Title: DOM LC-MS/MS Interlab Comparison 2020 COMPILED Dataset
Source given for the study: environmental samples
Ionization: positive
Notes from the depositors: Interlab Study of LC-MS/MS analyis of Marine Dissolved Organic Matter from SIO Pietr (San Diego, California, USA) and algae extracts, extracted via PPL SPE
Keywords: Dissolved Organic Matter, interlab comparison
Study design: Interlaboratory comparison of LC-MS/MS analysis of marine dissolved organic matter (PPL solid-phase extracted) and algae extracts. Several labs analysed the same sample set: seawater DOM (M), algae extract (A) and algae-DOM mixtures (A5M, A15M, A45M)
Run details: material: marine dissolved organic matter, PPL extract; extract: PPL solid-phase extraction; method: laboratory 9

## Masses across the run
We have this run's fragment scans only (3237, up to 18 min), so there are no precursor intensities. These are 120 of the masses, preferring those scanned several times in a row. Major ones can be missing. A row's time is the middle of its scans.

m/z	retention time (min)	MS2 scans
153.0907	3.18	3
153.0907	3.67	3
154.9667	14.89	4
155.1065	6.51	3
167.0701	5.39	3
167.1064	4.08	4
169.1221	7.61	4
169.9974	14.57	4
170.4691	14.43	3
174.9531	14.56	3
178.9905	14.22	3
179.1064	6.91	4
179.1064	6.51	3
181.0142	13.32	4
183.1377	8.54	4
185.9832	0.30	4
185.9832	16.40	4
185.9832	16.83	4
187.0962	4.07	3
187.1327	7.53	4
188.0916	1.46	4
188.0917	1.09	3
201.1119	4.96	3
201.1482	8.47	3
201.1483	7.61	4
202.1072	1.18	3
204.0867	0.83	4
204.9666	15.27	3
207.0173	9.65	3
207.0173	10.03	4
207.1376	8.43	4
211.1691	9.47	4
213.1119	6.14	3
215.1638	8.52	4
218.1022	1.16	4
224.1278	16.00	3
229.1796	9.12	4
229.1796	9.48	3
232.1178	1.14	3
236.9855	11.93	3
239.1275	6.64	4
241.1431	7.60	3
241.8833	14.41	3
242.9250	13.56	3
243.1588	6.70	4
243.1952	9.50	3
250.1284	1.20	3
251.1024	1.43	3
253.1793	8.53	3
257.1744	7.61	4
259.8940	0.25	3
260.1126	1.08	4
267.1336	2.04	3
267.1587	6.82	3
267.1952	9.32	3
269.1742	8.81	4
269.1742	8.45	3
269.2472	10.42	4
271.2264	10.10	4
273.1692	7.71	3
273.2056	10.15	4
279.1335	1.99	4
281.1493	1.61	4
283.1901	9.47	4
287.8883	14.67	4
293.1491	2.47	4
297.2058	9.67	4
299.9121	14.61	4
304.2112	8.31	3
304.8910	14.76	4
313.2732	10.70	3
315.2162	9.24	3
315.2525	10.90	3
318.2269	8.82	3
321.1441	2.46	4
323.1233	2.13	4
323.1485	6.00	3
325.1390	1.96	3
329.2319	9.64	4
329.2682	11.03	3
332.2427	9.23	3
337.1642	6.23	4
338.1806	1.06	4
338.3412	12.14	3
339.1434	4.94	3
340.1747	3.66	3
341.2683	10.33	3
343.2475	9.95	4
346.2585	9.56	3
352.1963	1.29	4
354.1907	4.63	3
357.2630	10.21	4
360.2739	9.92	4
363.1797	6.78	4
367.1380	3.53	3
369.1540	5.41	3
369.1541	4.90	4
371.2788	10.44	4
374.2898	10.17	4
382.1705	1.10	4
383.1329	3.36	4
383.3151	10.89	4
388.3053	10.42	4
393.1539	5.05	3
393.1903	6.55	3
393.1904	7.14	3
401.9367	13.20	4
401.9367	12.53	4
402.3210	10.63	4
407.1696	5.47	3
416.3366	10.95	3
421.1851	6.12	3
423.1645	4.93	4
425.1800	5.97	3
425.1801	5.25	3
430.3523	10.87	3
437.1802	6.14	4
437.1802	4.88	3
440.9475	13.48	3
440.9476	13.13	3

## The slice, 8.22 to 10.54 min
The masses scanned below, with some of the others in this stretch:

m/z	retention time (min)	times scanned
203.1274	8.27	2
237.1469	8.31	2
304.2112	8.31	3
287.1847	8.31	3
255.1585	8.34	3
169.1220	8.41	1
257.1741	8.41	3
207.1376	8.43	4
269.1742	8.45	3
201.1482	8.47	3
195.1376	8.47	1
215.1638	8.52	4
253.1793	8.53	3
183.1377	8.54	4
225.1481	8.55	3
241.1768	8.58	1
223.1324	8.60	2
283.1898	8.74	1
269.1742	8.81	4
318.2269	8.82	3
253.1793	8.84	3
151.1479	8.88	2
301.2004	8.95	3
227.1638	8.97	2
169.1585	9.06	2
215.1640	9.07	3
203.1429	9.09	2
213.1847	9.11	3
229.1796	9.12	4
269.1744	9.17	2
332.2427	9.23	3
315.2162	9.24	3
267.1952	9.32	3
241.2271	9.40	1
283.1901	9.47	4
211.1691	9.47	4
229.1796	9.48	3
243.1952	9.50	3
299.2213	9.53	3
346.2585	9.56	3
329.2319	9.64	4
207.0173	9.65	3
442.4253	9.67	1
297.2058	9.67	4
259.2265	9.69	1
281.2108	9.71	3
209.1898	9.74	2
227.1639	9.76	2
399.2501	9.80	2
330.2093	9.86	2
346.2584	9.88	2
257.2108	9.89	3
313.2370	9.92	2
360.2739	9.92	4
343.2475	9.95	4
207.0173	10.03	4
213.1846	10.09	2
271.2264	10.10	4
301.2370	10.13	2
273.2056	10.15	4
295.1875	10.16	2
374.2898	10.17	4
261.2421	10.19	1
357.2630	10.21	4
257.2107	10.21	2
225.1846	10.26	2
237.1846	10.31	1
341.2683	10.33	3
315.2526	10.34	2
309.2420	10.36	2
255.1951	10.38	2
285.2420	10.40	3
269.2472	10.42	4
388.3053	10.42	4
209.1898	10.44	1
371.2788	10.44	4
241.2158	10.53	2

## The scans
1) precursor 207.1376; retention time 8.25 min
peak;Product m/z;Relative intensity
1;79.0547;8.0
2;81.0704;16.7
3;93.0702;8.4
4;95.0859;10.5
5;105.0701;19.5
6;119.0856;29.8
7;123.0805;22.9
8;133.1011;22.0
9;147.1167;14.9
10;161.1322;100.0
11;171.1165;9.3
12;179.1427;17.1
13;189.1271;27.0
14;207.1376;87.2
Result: Ion formula C13H19O2+; adduct and structure open. (p = 1.00)

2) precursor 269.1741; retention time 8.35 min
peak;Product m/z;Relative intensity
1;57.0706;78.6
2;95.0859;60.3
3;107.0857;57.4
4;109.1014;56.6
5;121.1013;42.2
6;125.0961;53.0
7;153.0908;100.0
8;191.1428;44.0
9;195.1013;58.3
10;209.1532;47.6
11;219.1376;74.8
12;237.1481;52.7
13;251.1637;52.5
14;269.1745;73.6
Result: Ion formula C15H25O4+; adduct and structure open. (p = 0.99)

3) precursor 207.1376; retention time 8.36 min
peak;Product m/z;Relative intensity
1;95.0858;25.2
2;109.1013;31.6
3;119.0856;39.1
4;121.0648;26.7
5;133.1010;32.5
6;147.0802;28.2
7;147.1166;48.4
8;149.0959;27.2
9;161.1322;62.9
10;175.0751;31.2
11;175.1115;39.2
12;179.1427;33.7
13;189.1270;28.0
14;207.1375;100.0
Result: Ion formula C13H19O2+; adduct and structure open. (p = 1.00)

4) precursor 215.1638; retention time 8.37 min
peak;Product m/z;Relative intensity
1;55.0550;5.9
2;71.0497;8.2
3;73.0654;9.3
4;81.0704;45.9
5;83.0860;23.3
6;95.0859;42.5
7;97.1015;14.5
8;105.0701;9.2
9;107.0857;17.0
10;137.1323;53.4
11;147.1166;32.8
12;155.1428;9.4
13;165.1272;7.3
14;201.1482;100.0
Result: Likely formula C12H22O3 ([M+H]+, ion C12H23O3+). (p = 1.00)

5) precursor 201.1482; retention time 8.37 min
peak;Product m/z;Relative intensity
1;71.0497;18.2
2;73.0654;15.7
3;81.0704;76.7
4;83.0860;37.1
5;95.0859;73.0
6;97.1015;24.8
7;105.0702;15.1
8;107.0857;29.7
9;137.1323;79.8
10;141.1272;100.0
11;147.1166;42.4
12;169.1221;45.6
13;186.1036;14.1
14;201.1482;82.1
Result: Ion formula C11H21O3+; adduct and structure open. Possibly formed in the source. (p = 1.00)

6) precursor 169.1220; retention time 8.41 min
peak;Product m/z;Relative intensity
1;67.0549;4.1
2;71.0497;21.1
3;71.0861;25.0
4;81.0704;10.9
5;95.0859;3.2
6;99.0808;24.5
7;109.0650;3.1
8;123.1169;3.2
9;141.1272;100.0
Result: Ion formula C10H17O2+; adduct and structure open. Possibly formed in the source. (p = 1.00)

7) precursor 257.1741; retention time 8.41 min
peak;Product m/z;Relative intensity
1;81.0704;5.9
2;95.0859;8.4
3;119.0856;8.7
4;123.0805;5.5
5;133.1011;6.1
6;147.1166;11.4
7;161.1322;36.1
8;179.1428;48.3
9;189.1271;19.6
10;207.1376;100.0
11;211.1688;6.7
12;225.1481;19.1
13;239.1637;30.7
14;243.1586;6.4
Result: Likely formula C14H24O4 ([M+H]+, ion C14H25O4+). (p = 0.96)

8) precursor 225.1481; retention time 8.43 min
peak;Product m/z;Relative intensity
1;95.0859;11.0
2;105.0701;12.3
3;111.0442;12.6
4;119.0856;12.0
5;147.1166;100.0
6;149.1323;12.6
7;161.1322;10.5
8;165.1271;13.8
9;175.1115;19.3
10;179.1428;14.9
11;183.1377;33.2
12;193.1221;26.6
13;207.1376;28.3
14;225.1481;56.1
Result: Ion formula C13H21O3+; adduct and structure open. (p = 1.00)

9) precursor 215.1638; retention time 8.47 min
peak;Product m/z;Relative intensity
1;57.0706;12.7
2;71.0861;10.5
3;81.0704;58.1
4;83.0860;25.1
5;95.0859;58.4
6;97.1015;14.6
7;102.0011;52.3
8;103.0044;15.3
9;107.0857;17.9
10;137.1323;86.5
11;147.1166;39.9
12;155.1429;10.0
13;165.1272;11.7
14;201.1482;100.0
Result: Likely formula C12H22O3 ([M+H]+, ion C12H23O3+). (p = 0.97)

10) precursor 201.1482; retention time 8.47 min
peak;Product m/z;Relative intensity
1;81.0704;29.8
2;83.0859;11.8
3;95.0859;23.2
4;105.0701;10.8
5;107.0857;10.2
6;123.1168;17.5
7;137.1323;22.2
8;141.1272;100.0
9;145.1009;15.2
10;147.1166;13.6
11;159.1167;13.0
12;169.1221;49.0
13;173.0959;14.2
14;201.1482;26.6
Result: Ion formula C11H21O3+; adduct and structure open. Possibly formed in the source. (p = 1.00)

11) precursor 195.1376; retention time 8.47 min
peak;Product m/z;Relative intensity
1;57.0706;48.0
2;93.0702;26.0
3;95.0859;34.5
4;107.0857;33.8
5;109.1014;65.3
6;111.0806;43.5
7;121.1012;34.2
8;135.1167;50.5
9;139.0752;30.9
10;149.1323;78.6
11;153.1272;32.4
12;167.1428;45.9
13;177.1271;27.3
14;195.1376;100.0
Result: Ion formula C12H19O2+; adduct and structure open. (p = 1.00)

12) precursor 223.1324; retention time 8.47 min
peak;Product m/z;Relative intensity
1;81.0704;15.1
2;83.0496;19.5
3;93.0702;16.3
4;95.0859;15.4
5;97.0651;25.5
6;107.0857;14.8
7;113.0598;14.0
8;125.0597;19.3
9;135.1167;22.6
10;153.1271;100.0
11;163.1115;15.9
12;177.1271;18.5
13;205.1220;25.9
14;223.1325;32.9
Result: Ion formula C13H19O3+; adduct and structure open. (p = 1.00)

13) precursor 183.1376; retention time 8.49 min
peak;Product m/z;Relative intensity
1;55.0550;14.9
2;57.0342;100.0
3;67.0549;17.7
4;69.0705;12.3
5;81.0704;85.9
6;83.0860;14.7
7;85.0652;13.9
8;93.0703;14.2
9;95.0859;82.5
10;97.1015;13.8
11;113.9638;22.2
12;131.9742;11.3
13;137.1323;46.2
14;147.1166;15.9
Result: Ion formula C11H19O2+; adduct and structure open. (p = 1.00)

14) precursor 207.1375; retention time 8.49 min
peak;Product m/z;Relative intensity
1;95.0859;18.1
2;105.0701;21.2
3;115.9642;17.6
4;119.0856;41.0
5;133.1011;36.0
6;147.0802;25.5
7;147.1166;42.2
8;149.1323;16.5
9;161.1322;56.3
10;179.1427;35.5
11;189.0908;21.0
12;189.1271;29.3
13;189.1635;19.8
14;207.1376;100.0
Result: Ion formula C13H19O2+; adduct and structure open. (p = 1.00)

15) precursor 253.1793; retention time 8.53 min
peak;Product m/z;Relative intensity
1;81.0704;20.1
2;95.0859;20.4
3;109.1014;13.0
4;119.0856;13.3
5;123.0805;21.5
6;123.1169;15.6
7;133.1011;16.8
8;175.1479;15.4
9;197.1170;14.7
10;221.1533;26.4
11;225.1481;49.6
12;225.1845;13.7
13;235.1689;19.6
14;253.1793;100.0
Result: Ion formula C15H25O3+; adduct and structure open. Possibly formed in the source. (p = 1.00)

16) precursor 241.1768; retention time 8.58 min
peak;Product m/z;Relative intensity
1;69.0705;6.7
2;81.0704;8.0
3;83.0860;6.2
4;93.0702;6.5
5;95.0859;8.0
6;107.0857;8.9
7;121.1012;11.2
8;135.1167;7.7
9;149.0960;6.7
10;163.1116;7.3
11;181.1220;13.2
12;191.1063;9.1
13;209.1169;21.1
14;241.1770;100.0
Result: Unassigned.

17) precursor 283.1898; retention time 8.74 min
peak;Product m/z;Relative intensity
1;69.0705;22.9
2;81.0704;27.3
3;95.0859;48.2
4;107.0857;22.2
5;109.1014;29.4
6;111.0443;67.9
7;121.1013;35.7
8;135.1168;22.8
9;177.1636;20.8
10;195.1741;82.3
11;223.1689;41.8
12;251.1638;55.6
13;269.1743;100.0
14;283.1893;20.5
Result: Losses from the precursor: CH4O to 251.1638, C2H4O2 to 223.1689. Likely formula C16H26O4 ([M+H]+, ion C16H27O4+). (p = 0.86)

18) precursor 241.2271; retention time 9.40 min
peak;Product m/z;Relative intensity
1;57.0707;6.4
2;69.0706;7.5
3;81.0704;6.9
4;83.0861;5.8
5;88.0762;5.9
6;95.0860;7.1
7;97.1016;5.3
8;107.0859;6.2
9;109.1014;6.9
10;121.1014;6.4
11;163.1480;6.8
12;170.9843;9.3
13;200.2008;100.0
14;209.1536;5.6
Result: Ion formula probably C14H29N2O+. (p = 0.55)

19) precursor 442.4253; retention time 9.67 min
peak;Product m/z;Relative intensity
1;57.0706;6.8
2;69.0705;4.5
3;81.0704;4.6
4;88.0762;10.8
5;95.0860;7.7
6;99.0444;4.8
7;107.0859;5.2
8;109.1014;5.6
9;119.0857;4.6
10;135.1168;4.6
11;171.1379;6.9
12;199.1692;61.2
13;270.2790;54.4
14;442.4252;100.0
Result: Ion formula probably C27H56NO3+. (p = 0.79)

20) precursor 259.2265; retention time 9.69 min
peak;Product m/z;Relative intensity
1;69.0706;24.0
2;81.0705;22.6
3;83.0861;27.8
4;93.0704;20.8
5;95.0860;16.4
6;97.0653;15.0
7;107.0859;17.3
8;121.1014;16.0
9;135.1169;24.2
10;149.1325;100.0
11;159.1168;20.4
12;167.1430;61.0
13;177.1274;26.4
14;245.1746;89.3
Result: Likely formula C15H30O3 ([M+H]+, ion C15H31O3+). Some main peaks are unassigned, so the spectrum may be mixed.

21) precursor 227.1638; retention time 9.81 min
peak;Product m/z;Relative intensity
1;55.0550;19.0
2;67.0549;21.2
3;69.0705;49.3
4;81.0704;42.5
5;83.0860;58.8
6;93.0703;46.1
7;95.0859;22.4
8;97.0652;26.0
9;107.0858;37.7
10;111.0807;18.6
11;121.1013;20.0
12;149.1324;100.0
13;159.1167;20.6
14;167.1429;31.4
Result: Losses from the precursor: C2H4O2 to 167.1429. Likely formula C13H22O3 ([M+H]+, ion C13H23O3+). (p = 0.76) Likely class: Fatty Acyls.

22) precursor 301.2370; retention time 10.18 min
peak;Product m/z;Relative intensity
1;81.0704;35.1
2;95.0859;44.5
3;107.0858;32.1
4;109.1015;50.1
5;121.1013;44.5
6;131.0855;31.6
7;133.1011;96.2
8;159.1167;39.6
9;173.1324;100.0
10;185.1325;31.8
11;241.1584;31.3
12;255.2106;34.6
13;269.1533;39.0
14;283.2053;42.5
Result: Likely formula C17H32O4 ([M+H]+, ion C17H33O4+). (p = 0.84)

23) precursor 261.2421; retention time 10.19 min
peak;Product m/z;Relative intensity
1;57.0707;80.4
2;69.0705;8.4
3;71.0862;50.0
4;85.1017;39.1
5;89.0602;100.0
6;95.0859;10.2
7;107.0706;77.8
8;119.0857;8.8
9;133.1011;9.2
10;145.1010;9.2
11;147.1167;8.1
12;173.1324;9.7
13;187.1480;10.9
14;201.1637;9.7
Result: [M+H]+ of C15H32O3; probably 2-(2-undecoxyethoxy)ethanol, CCCCCCCCCCCOCCOCCO or a near isomer. (p = 0.70) Likely class: Organooxygen compounds.

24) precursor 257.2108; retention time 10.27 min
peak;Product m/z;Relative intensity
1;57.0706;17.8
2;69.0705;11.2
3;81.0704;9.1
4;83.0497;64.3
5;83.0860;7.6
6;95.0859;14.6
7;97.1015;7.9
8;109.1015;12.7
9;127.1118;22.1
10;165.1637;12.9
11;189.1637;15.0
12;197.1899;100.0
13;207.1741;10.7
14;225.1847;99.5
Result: Ion formula C15H29O3+; adduct and structure open. (p = 1.00) Likely class: Fatty Acyls.

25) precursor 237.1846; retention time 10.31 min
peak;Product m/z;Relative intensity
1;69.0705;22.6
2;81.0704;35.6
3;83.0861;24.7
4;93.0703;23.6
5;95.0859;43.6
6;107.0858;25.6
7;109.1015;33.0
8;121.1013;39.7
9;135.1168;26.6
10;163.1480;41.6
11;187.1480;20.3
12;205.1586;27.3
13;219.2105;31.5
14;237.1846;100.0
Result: Ion formula C15H25O2+; adduct and structure open. (p = 1.00)

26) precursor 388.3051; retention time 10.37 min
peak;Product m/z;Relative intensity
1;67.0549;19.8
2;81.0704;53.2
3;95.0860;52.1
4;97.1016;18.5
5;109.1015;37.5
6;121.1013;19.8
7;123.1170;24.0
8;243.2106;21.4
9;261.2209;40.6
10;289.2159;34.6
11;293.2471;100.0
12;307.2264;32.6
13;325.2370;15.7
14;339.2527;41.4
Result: Likely formula C21H38O5 ([M+NH4]+, ion C21H42NO5+). (p = 0.99)

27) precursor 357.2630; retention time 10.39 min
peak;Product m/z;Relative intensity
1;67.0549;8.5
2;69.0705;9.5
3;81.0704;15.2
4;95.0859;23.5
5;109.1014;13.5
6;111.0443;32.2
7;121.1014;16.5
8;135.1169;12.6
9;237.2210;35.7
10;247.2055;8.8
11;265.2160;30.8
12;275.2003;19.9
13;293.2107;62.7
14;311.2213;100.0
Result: Likely formula C20H36O5 ([M+H]+, ion C20H37O5+). (p = 0.93)

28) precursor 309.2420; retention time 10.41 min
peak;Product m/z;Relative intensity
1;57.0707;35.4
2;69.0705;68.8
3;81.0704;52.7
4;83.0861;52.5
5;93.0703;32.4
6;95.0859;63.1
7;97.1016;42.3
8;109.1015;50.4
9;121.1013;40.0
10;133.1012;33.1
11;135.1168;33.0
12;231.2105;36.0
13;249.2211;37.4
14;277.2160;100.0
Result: Ion formula C19H33O3+; adduct and structure open. (p = 0.99) Likely class: Fatty Acyls.

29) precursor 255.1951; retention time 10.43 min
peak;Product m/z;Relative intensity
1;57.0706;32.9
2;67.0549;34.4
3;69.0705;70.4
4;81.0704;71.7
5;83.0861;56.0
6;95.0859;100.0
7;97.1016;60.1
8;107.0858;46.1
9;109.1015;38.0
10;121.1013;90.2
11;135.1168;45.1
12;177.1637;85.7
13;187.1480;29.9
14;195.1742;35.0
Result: Losses from the precursor: C2H4O2 to 195.1742. [M+H-H2O]+ of C15H28O4; a weak lead is 14-methoxy-14-oxotetradecanoic acid, COC(=O)CCCCCCCCCCCCC(=O)O or something close to it. (p = 0.52).
Chance of each structure for C15H28O4 [M+H-H2O]+:
  14-methoxy-14-oxotetradecanoic acid, COC(=O)CCCCCCCCCCCCC(=O)O (0.37)
  none of these (0.63)

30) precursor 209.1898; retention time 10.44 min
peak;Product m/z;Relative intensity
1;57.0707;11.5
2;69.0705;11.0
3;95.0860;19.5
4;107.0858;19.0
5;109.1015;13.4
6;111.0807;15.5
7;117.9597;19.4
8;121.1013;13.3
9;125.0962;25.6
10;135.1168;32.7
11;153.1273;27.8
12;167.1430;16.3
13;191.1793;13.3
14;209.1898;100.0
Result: Ion formula C14H25O+; adduct and structure open. (p = 1.00)

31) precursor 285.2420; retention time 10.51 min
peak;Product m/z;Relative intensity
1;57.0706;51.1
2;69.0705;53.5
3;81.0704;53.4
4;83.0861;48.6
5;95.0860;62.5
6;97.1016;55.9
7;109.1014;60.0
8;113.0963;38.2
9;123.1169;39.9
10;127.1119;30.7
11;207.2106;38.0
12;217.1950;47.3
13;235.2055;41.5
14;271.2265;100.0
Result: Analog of Methyl 12-hydroxyoctadecanoate (CCCCCCC(O)CCCCCCCCCCC(=O)OC); mass difference -30.0470, -C2H6. So [M+H]+ of C17H32O3. The formula is firmer than the structure.

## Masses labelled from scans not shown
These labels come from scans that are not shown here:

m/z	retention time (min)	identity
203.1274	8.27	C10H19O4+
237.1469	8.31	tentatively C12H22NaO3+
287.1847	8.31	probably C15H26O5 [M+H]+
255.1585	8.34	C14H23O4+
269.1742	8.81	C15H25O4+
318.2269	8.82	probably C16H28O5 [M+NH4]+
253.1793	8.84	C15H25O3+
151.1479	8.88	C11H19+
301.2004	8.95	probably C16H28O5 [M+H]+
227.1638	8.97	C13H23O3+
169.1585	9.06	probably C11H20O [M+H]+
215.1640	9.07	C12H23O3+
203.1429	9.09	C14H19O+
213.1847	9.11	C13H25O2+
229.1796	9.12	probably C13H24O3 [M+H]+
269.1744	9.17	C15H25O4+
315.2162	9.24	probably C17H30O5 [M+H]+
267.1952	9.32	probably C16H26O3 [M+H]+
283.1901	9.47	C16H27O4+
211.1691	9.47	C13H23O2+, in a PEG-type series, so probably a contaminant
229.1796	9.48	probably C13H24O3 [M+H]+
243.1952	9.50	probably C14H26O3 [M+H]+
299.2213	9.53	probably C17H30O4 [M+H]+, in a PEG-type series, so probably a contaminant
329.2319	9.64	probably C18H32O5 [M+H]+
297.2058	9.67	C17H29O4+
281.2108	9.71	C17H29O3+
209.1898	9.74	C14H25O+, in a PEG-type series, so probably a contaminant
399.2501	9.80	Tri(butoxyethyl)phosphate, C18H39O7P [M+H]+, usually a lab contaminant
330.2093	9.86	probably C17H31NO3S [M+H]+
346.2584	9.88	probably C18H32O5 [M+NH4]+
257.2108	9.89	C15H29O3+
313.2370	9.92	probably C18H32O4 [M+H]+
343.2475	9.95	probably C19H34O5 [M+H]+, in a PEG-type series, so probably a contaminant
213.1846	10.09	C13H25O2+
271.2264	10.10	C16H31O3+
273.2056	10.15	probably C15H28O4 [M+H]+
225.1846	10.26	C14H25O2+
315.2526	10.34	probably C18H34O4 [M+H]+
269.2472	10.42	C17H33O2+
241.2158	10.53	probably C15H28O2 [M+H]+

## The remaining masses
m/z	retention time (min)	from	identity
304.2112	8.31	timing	probably [M+NH4]+ of the molecule that gives 287.1847 (C15H26O5)
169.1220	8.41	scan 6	C10H17O2+
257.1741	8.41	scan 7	probably C14H24O4 [M+H]+
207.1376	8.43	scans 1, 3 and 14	C13H19O2+
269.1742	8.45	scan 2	C15H25O4+
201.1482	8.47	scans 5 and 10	C11H21O3+
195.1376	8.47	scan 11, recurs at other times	C12H19O2+ (perhaps background, or a peak's tail)
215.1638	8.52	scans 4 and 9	probably C12H22O3 [M+H]+
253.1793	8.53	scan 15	C15H25O3+
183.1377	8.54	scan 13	C11H19O2+
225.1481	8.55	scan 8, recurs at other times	C13H21O3+ (perhaps background, or a peak's tail)
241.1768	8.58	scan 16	unassigned
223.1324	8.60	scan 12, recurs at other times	C13H19O3+ (perhaps background, or a peak's tail)
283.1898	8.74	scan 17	probably C16H26O4 [M+H]+
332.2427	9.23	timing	probably [M+NH4]+ of the molecule that gives 315.2162 (C17H30O5)
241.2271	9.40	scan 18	tentatively C14H29N2O+
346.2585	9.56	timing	probably [M+NH4]+ of the molecule that gives 329.2319 (C18H32O5)
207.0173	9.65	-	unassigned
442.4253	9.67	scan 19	tentatively C27H56NO3+
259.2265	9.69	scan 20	probably C15H30O3 [M+H]+ (the spectrum may be mixed)
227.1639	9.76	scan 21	probably C13H22O3 [M+H]+
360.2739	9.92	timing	probably [M+NH4]+ of the molecule that gives 343.2475 (C19H34O5), in a PEG-type series, so probably a contaminant
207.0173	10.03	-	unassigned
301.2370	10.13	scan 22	probably C17H32O4 [M+H]+
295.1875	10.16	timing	probably [M+Na]+ of the molecule that gives 273.2056 (C15H28O4)
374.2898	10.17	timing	probably [M+NH4]+ of the molecule that gives 357.2630 (C20H36O5)
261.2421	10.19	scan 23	likely 2-(2-undecoxyethoxy)ethanol or an isomer, C15H32O3 [M+H]+, usually a lab contaminant
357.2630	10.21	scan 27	probably C20H36O5 [M+H]+
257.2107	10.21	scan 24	C15H29O3+
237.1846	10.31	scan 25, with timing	probably [M+H-2H2O]+ of the molecule that gives 255.1951 (tentatively 14-methoxy-14-oxotetradecanoic acid or an isomer), though it lies in a PEG-type series
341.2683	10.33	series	probably a PEG-type polymer or detergent, one of a series 44.026 Da apart in neutral mass
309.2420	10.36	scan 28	C19H33O3+
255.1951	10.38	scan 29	tentatively 14-methoxy-14-oxotetradecanoic acid or an isomer, C15H28O4 [M+H-H2O]+, though it lies in a PEG-type series
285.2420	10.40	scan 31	probably C17H32O3 [M+H]+
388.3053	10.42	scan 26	probably C21H38O5 [M+NH4]+
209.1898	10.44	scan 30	C14H25O+, in a PEG-type series, so probably a contaminant
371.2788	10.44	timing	probably [M+H]+ of the molecule that gives 388.3053 (C21H38O5)

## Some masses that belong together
- At 8.31 min, 2 masses probably come from one molecule, C15H26O5: 287.1847 [M+H]+ and 304.2112 [M+NH4]+.
- At 9.24 min, 2 masses probably come from one molecule, C17H30O5: 315.2162 [M+H]+ and 332.2427 [M+NH4]+.
- At 9.64 min, 2 masses probably come from one molecule, C18H32O5: 329.2319 [M+H]+ and 346.2585 [M+NH4]+.
- At 9.95 min, 2 masses probably come from one molecule, C19H34O5, in a PEG-type series, so probably a contaminant: 343.2475 [M+H]+ and 360.2739 [M+NH4]+.
- At 10.15 min, 2 masses probably come from one molecule, C15H28O4: 273.2056 [M+H]+ and 295.1875 [M+Na]+.
- At 10.21 min, 2 masses probably come from one molecule, C20H36O5: 357.2630 [M+H]+ and 374.2898 [M+NH4]+.
- At 10.38 min, 2 masses probably come from one molecule, tentatively 14-methoxy-14-oxotetradecanoic acid or an isomer (C15H28O4), though it lies in a PEG-type series: 255.1951 [M+H-H2O]+ and 237.1846 [M+H-2H2O]+.
- At 10.42 min, 2 masses probably come from one molecule, C21H38O5: 388.3053 [M+NH4]+ and 371.2788 [M+H]+.